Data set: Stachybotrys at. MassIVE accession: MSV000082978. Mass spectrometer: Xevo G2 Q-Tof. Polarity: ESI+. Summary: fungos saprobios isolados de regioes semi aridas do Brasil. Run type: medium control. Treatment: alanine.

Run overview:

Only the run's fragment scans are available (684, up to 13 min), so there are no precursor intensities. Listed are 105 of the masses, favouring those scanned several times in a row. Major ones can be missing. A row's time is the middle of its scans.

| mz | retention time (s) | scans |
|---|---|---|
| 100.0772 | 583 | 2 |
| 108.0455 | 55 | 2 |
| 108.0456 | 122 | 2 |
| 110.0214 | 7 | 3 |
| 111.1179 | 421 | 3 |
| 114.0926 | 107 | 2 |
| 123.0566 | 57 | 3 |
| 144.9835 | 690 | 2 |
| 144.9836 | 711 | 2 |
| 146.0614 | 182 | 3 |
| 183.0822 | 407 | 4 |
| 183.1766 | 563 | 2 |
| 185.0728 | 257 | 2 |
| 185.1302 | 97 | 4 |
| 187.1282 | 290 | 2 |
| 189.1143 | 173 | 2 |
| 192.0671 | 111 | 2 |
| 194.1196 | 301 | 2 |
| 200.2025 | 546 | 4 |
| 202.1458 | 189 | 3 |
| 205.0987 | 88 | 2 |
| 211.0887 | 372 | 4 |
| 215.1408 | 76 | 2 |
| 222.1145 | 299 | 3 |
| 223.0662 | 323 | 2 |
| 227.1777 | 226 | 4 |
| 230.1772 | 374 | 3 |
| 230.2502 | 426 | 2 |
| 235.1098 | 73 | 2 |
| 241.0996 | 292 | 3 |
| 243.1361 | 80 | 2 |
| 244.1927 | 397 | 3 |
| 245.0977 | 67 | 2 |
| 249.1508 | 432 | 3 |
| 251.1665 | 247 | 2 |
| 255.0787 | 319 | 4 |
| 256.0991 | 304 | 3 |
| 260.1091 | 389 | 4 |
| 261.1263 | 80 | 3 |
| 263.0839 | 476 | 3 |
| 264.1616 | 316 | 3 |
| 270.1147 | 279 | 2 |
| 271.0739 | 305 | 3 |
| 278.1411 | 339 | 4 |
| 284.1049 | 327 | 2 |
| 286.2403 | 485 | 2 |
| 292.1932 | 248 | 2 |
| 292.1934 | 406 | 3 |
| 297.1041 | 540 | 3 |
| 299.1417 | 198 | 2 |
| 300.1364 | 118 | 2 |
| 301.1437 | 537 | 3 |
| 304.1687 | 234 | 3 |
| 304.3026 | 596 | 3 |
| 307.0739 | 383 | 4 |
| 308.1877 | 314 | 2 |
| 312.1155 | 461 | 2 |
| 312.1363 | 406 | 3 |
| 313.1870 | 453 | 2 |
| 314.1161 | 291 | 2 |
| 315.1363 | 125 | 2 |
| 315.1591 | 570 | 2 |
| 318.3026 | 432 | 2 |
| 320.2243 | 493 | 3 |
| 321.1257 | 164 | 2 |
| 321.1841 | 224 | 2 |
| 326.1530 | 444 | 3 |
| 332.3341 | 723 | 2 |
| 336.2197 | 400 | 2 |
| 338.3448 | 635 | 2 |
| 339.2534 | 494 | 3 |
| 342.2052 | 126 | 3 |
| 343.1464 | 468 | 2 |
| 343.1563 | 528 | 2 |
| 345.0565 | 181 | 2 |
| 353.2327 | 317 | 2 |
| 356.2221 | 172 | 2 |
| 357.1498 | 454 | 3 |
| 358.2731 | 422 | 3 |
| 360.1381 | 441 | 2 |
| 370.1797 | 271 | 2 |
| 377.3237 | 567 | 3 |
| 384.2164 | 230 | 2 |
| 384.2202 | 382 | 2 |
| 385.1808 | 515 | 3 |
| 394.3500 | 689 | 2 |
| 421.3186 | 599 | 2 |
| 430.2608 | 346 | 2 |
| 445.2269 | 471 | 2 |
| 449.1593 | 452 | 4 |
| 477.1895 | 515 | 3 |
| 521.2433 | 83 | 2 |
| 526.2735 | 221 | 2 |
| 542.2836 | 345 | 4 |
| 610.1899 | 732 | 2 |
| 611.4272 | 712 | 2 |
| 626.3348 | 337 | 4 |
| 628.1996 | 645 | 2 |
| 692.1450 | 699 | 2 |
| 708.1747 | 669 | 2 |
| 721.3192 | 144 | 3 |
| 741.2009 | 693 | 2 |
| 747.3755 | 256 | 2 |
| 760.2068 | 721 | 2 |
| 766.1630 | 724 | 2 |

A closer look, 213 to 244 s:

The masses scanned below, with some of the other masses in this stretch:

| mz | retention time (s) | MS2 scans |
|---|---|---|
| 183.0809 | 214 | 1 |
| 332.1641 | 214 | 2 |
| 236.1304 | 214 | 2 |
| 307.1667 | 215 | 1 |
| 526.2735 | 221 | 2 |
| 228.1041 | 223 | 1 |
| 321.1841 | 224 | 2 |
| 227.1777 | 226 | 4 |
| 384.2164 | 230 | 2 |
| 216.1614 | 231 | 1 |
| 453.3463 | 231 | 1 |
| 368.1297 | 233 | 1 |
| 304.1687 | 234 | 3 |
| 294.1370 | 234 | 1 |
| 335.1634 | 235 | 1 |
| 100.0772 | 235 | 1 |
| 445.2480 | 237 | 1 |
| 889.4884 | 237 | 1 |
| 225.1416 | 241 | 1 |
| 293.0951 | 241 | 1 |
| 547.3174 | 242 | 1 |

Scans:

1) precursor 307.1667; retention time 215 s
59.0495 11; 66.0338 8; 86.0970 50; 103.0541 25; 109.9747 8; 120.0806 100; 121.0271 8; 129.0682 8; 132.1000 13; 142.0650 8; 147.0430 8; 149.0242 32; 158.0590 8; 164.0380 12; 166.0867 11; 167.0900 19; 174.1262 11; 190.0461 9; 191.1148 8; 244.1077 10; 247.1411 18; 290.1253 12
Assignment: Tentative composition C16H23N2O4+. Likely class: Carboxylic acids and derivatives.
Chance of each structure for C16H22N2O4 [M+H]+: CC(C)CC(NC(=O)C(N)Cc1ccccc1)C(=O)C(=O)O: 15%; CC(C)CC(NC(=O)C(=O)C(N)Cc1ccccc1)C(=O)O: 6%; none of these: 79%
Annotated peaks: 59.0495: C3H7O+; 66.0338: C4H4N+; 86.0970: C5H12N+; 103.0541: C8H7+; 120.0806: C8H10N+; 121.0271: C7H5O2+; 142.0650: C10H8N+; 147.0430: C9H7O2+; 158.0590: C10H8NO+; 166.0867: C9H12NO2+; 174.1262: C12H16N+

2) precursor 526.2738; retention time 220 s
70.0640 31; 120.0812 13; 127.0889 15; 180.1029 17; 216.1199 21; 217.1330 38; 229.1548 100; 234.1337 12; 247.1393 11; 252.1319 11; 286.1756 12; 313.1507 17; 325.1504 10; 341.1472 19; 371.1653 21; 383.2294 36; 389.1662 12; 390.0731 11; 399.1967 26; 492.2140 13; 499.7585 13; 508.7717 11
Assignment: Low-mass fragments fit 120.0812 C8H10N+, 70.0640 C4H8N+. Possible markers: 70.0640 (proline immonium). Formula: undetermined. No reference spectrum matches.

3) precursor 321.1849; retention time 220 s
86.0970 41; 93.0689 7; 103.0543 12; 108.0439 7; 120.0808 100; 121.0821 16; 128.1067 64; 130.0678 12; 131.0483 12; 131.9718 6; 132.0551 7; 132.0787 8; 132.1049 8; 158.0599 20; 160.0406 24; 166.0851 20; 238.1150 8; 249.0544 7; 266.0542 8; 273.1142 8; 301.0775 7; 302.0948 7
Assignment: Likely formula C17H24N2O4 ([M+H]+, ion C17H25N2O4+). Likely class: Carboxylic acids and derivatives.
Chance of each structure for C17H24N2O4 [M+H]+: CC(=O)NC(Cc1ccccc1)C(=O)NC(CC(C)C)C(=O)O: 18%; CC(=O)NC(CC(C)C)C(=O)NC(Cc1ccccc1)C(=O)O: 16%; 2-[[(2S)-2-acetamido-3-phenylpropanoyl]amino]hexanoic acid, CCCCC(NC(=O)C(Cc1ccccc1)NC(C)=O)C(=O)O: 6%; none of these: 60%
Annotated peaks: 86.0970: C5H12N+; 93.0689: C7H9+; 103.0543: C8H7+; 108.0439: C6H6NO+; 120.0808: C8H10N+; 128.1067: C7H14NO+; 131.0483: C9H7O+; 158.0599: C10H8NO+; 166.0851: C9H12NO2+

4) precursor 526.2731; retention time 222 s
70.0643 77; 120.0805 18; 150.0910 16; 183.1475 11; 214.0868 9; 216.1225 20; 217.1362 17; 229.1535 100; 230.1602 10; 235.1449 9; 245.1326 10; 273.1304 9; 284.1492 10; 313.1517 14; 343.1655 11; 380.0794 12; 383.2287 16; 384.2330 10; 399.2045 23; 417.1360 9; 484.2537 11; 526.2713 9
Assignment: Precursor loses C2H2O to 484.2537. Low-mass fragments fit 120.0805 C8H10N+, 70.0643 C4H8N+. Possible markers: 120.0805 (phenylalanine immonium), 70.0643 (proline immonium). Formula: undetermined. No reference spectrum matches.

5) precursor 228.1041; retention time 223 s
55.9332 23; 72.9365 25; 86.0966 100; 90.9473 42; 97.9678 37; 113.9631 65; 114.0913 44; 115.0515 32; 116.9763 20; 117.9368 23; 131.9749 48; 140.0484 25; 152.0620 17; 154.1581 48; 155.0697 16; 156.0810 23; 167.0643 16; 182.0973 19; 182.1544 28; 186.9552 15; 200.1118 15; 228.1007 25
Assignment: Low-mass fragments fit 156.0810 C11H10N+, 114.0913 C6H12NO+, 86.0966 C5H12N+. Possible markers: 86.0966 (leucine or isoleucine immonium). Formula: undetermined. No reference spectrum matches.

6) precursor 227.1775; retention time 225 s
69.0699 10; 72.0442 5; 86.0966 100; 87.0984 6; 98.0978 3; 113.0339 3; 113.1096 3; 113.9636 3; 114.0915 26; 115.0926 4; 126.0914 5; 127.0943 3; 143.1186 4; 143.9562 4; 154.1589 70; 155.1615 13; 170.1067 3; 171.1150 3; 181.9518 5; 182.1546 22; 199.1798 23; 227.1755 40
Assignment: Ion formula C12H23N2O2+; adduct and structure open. Likely class: Carboxylic acids and derivatives.
Annotated peaks: 69.0699: C5H9+; 72.0442: C3H6NO+; 86.0966: C5H12N+; 114.0915: C6H12NO+; 126.0914: C7H12NO+; 154.1589: C10H20N+ (loss of C2H3NO2); 182.1546: C11H20NO+ (loss of CH3NO); 199.1798: C11H23N2O+ (loss of CO); 227.1755: C12H23N2O2+ precursor

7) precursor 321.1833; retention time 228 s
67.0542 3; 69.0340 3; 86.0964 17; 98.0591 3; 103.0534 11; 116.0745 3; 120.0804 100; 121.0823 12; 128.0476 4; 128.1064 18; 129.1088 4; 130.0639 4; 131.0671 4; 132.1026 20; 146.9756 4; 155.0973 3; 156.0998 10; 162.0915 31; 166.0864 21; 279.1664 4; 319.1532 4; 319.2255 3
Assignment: Likely formula C17H24N2O4 ([M+H]+, ion C17H25N2O4+). Likely class: Carboxylic acids and derivatives.
Chance of each structure for C17H24N2O4 [M+H]+: CC(=O)NC(Cc1ccccc1)C(=O)NC(CC(C)C)C(=O)O: 45%; CC(=O)NC(CC(C)C)C(=O)NC(Cc1ccccc1)C(=O)O: 9%; none of these: 46%
Annotated peaks: 86.0964: C5H12N+; 103.0534: C8H7+; 120.0804: C8H10N+; 128.1064: C7H14NO+; 162.0915: C10H12NO+; 166.0864: C9H12NO2+

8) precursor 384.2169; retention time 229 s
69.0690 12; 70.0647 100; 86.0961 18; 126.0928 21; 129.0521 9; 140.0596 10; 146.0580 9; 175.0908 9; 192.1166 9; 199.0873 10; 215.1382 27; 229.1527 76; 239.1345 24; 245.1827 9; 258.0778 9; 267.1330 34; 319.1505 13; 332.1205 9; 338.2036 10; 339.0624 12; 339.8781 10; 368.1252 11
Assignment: Tentative composition C18H30N3O6+.
Annotated peaks: 69.0690: C5H9+; 70.0647: C4H8N+; 86.0961: C5H12N+; 199.0873: C12H11N2O+; 215.1382: C10H19N2O3+; 229.1527: C11H21N2O3+; 267.1330: C13H19N2O4+; 319.1505: C16H21N3O4+•

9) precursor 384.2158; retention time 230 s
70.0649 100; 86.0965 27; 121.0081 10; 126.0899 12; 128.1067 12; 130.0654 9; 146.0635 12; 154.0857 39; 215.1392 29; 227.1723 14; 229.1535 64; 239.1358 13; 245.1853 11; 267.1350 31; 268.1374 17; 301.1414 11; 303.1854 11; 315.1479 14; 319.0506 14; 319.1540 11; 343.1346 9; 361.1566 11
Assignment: Low-mass fragments fit 130.0654 C9H8N+, 86.0965 C5H12N+, 70.0649 C4H8N+. Possible markers: 86.0965 (leucine or isoleucine immonium), 70.0649 (proline immonium). Formula: undetermined. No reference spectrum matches.

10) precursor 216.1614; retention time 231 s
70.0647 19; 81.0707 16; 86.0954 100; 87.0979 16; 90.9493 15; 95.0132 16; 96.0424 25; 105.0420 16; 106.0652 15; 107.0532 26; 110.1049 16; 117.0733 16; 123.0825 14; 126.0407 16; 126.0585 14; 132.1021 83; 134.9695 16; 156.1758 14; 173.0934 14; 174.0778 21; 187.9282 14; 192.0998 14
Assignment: Likely formula C11H21NO3 ([M+H]+, ion C11H22NO3+). Much of the strong signal is not assigned to this ion.

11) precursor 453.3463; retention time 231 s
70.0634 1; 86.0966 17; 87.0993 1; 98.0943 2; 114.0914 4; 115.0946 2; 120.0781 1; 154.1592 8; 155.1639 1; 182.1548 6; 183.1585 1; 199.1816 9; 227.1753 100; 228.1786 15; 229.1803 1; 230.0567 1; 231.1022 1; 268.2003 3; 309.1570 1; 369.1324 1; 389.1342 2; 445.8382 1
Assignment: Ion formula C24H45N4O4+; adduct and structure open. Likely class: Carboxylic acids and derivatives.
Annotated peaks: 86.0966: C5H12N+; 114.0914: C6H12NO+; 154.1592: C10H20N+; 227.1753: C12H23N2O2+

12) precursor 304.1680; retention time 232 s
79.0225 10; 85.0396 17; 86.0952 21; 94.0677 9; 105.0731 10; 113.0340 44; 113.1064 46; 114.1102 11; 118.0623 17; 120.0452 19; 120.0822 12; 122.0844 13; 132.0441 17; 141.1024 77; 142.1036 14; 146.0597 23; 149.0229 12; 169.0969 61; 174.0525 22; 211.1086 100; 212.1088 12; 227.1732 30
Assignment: Likely formula C16H21N3O3 ([M+H]+, ion C16H22N3O3+). Likely class: Carboxylic acids and derivatives. A better scan would help confirm this.
Chance of each structure for C16H21N3O3 [M+H]+: CC(C)CC1NC(=O)C(CC(=O)Nc2ccccc2)NC1=O (in silico): 15%; none of these: 85%
Annotated peaks: 85.0396: C3H5N2O+; 86.0952: C5H12N+; 113.0340: C4H5N2O2+; 113.1064: C6H13N2+; 122.0844: C7H10N2+•; 132.0441: C8H6NO+; 141.1024: C7H13N2O+; 146.0597: C9H8NO+; 149.0229: C8H5O3+; 169.0969: C8H13N2O2+; 211.1086: C13H13N3+•

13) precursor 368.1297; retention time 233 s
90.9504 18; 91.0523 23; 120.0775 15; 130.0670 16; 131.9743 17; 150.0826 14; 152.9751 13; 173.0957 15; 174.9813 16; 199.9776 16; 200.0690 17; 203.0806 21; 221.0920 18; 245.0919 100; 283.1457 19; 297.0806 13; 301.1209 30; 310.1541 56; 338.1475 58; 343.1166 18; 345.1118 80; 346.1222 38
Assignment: Formula: undetermined. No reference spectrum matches.

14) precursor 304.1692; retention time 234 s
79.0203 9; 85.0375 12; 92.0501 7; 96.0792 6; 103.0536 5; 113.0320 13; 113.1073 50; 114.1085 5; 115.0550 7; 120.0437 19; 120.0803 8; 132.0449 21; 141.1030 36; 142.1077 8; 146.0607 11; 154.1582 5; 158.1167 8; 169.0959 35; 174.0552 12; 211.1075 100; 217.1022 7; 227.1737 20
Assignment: Likely formula C16H21N3O3 ([M+H]+, ion C16H22N3O3+). Likely class: Carboxylic acids and derivatives.
Chance of each structure for C16H21N3O3 [M+H]+: CC(C)CC1NC(=O)C(CC(=O)Nc2ccccc2)NC1=O (in silico): 16%; none of these: 84%
Annotated peaks: 92.0501: C6H6N+; 103.0536: C8H7+; 113.1073: C6H13N2+; 120.0437: C7H6NO+; 120.0803: C8H10N+; 132.0449: C8H6NO+; 158.1167: C8H16NO2+; 169.0959: C8H13N2O2+; 174.0552: C10H8NO2+; 211.1075: C10H15N2O3+ (loss of C6H7N)

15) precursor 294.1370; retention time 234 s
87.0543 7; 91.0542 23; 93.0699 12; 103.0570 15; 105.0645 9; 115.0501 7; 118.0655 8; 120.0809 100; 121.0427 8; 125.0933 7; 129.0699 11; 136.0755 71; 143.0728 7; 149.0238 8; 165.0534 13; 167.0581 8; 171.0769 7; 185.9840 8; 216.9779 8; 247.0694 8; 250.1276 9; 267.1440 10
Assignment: Likely formula C15H19NO5 ([M+H]+, ion C15H20NO5+).
Annotated peaks: 91.0542: C7H7+; 93.0699: C7H9+; 118.0655: C8H8N+; 120.0809: C8H10N+; 129.0699: C10H9+; 136.0755: C8H10NO+; 149.0238: C8H5O3+; 165.0534: C9H9O3+

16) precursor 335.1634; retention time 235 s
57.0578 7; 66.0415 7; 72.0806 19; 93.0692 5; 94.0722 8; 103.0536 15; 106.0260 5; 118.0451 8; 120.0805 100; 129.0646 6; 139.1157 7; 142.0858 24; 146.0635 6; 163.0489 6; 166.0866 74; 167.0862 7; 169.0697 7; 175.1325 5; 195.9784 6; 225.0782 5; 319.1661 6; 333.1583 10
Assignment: Tentative composition C17H23N2O5+. Likely class: Carboxylic acids and derivatives.
Annotated peaks: 72.0806: C4H10N+; 93.0692: C7H9+; 103.0536: C8H7+; 120.0805: C8H10N+; 129.0646: C5H9N2O2+; 142.0858: C7H12NO2+; 163.0489: C8H7N2O2+; 166.0866: C9H12NO2+; 175.1325: C9H19O3+

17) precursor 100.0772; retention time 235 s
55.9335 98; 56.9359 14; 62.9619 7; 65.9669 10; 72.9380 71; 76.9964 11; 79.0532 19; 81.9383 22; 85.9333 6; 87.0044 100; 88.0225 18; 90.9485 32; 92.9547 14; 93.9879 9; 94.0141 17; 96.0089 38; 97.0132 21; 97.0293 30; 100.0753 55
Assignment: Tentative composition C5H10NO+. This spectrum alone may not be enough to confirm it. Much of the strong signal is not assigned to this ion.

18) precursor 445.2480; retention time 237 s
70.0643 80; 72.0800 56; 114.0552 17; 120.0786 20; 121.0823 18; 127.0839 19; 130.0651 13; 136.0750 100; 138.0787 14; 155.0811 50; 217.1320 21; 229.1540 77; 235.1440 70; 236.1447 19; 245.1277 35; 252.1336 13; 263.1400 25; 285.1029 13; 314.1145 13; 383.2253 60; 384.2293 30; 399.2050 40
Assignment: Low-mass fragments fit 130.0651 C9H8N+, 114.0552 C5H8NO2+, 72.0800 C4H10N+, 70.0643 C4H8N+. Possible markers: 70.0643 (proline immonium). Formula candidates: C23H33N4O5+ 0.08. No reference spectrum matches.

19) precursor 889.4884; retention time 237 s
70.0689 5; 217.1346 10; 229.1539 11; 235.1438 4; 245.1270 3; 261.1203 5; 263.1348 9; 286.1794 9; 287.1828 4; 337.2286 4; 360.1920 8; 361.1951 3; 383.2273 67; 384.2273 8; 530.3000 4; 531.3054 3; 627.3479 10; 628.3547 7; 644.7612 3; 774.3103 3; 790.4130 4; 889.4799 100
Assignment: [M+H]+ of C46H64N8O10; a weak lead is CCC(C)C(NC(=O)C1CCCN1C(=O)CNC(=O)C1CCCN1C(=O)C(Cc1ccccc1)NC(=O)C1CCCN1C(=O)C(Cc1ccc(O)cc1)NC(=O)C(N)C(C)C)C(=O)O or something close to it. Likely class: Carboxylic acids and derivatives.
Chance of each structure for C46H64N8O10 [M+H]+: CCC(C)C(NC(=O)C1CCCN1C(=O)CNC(=O)C1CCCN1C(=O)C(Cc1ccccc1)NC(=O)C1CCCN1C(=O)C(Cc1ccc(O)cc1)NC(=O)C(N)C(C)C)C(=O)O: 38%; none of these: 62%
Annotated peaks: 229.1539: C11H21N2O3+; 235.1438: C13H19N2O2+; 245.1270: C14H17N2O2+; 286.1794: C18H24NO2+; 384.2273: C22H30N3O3+; 790.4130: C41H56N7O9+ (loss of C5H9NO); 889.4799: C46H65N8O10+ precursor

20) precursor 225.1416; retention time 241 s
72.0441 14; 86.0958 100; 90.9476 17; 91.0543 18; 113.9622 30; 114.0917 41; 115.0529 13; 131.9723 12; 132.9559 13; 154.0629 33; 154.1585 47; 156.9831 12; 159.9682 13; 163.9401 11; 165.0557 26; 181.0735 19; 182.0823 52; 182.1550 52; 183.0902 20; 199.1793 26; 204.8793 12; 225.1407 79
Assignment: Low-mass fragments fit 91.0543 C7H7+, 86.0958 C5H12N+. Possible markers: 91.0543 (benzyl or tropylium), 86.0958 (leucine or isoleucine immonium). Formula: undetermined. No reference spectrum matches.

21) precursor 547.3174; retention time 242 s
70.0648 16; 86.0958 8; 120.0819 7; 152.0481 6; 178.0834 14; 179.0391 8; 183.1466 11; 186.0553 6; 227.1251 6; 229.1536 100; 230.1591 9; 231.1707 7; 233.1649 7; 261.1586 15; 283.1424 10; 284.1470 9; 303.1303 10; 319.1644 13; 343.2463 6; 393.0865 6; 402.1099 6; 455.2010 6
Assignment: Tentative composition C28H43N4O7+.
Annotated peaks: 70.0648: C4H8N+; 86.0958: C5H12N+; 152.0481: C11H6N+; 186.0553: C11H8NO2+; 229.1536: C11H21N2O3+; 231.1707: C11H23N2O3+; 233.1649: C14H21N2O+; 261.1586: C15H21N2O2+; 283.1424: C17H19N2O2+; 319.1644: C17H23N2O4+

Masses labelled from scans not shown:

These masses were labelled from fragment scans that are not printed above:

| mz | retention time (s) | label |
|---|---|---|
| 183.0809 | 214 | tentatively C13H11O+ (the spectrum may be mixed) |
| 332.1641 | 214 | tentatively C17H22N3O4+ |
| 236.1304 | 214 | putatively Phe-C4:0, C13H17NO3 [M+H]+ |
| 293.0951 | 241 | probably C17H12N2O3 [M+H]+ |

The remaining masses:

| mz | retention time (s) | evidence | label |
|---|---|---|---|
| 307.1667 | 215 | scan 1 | tentatively C16H23N2O4+ |
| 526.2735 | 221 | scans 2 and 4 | unknown |
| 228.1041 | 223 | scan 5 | unknown |
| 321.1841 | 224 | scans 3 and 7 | probably C17H24N2O4 [M+H]+ |
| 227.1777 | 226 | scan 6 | C12H23N2O2+ |
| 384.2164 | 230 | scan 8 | tentatively C18H30N3O6+ |
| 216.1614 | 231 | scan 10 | probably C11H21NO3 [M+H]+ (the spectrum may be mixed) |
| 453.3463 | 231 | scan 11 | C24H45N4O4+ |
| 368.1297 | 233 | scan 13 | unknown |
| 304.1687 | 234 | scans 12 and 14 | probably C16H21N3O3 [M+H]+ |
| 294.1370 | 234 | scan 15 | probably C15H19NO5 [M+H]+ |
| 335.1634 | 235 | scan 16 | tentatively C17H23N2O5+ |
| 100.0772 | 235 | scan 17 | tentatively C5H10NO+ (the spectrum may be mixed) |
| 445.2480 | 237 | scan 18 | unknown |
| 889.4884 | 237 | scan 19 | tentatively CCC(C)C(NC(=O)C1CCCN1C(=O)CNC(=O)C1CCCN1C(=O)C(Cc1ccccc1)NC(=O)C1CCCN1C(=O)C(Cc1ccc(O)cc1)NC(=O)C(N)C(C)C)C(=O)O or an isomer, C46H64N8O10 [M+H]+ |
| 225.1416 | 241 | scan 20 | unknown |
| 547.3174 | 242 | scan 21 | tentatively C28H43N4O7+ |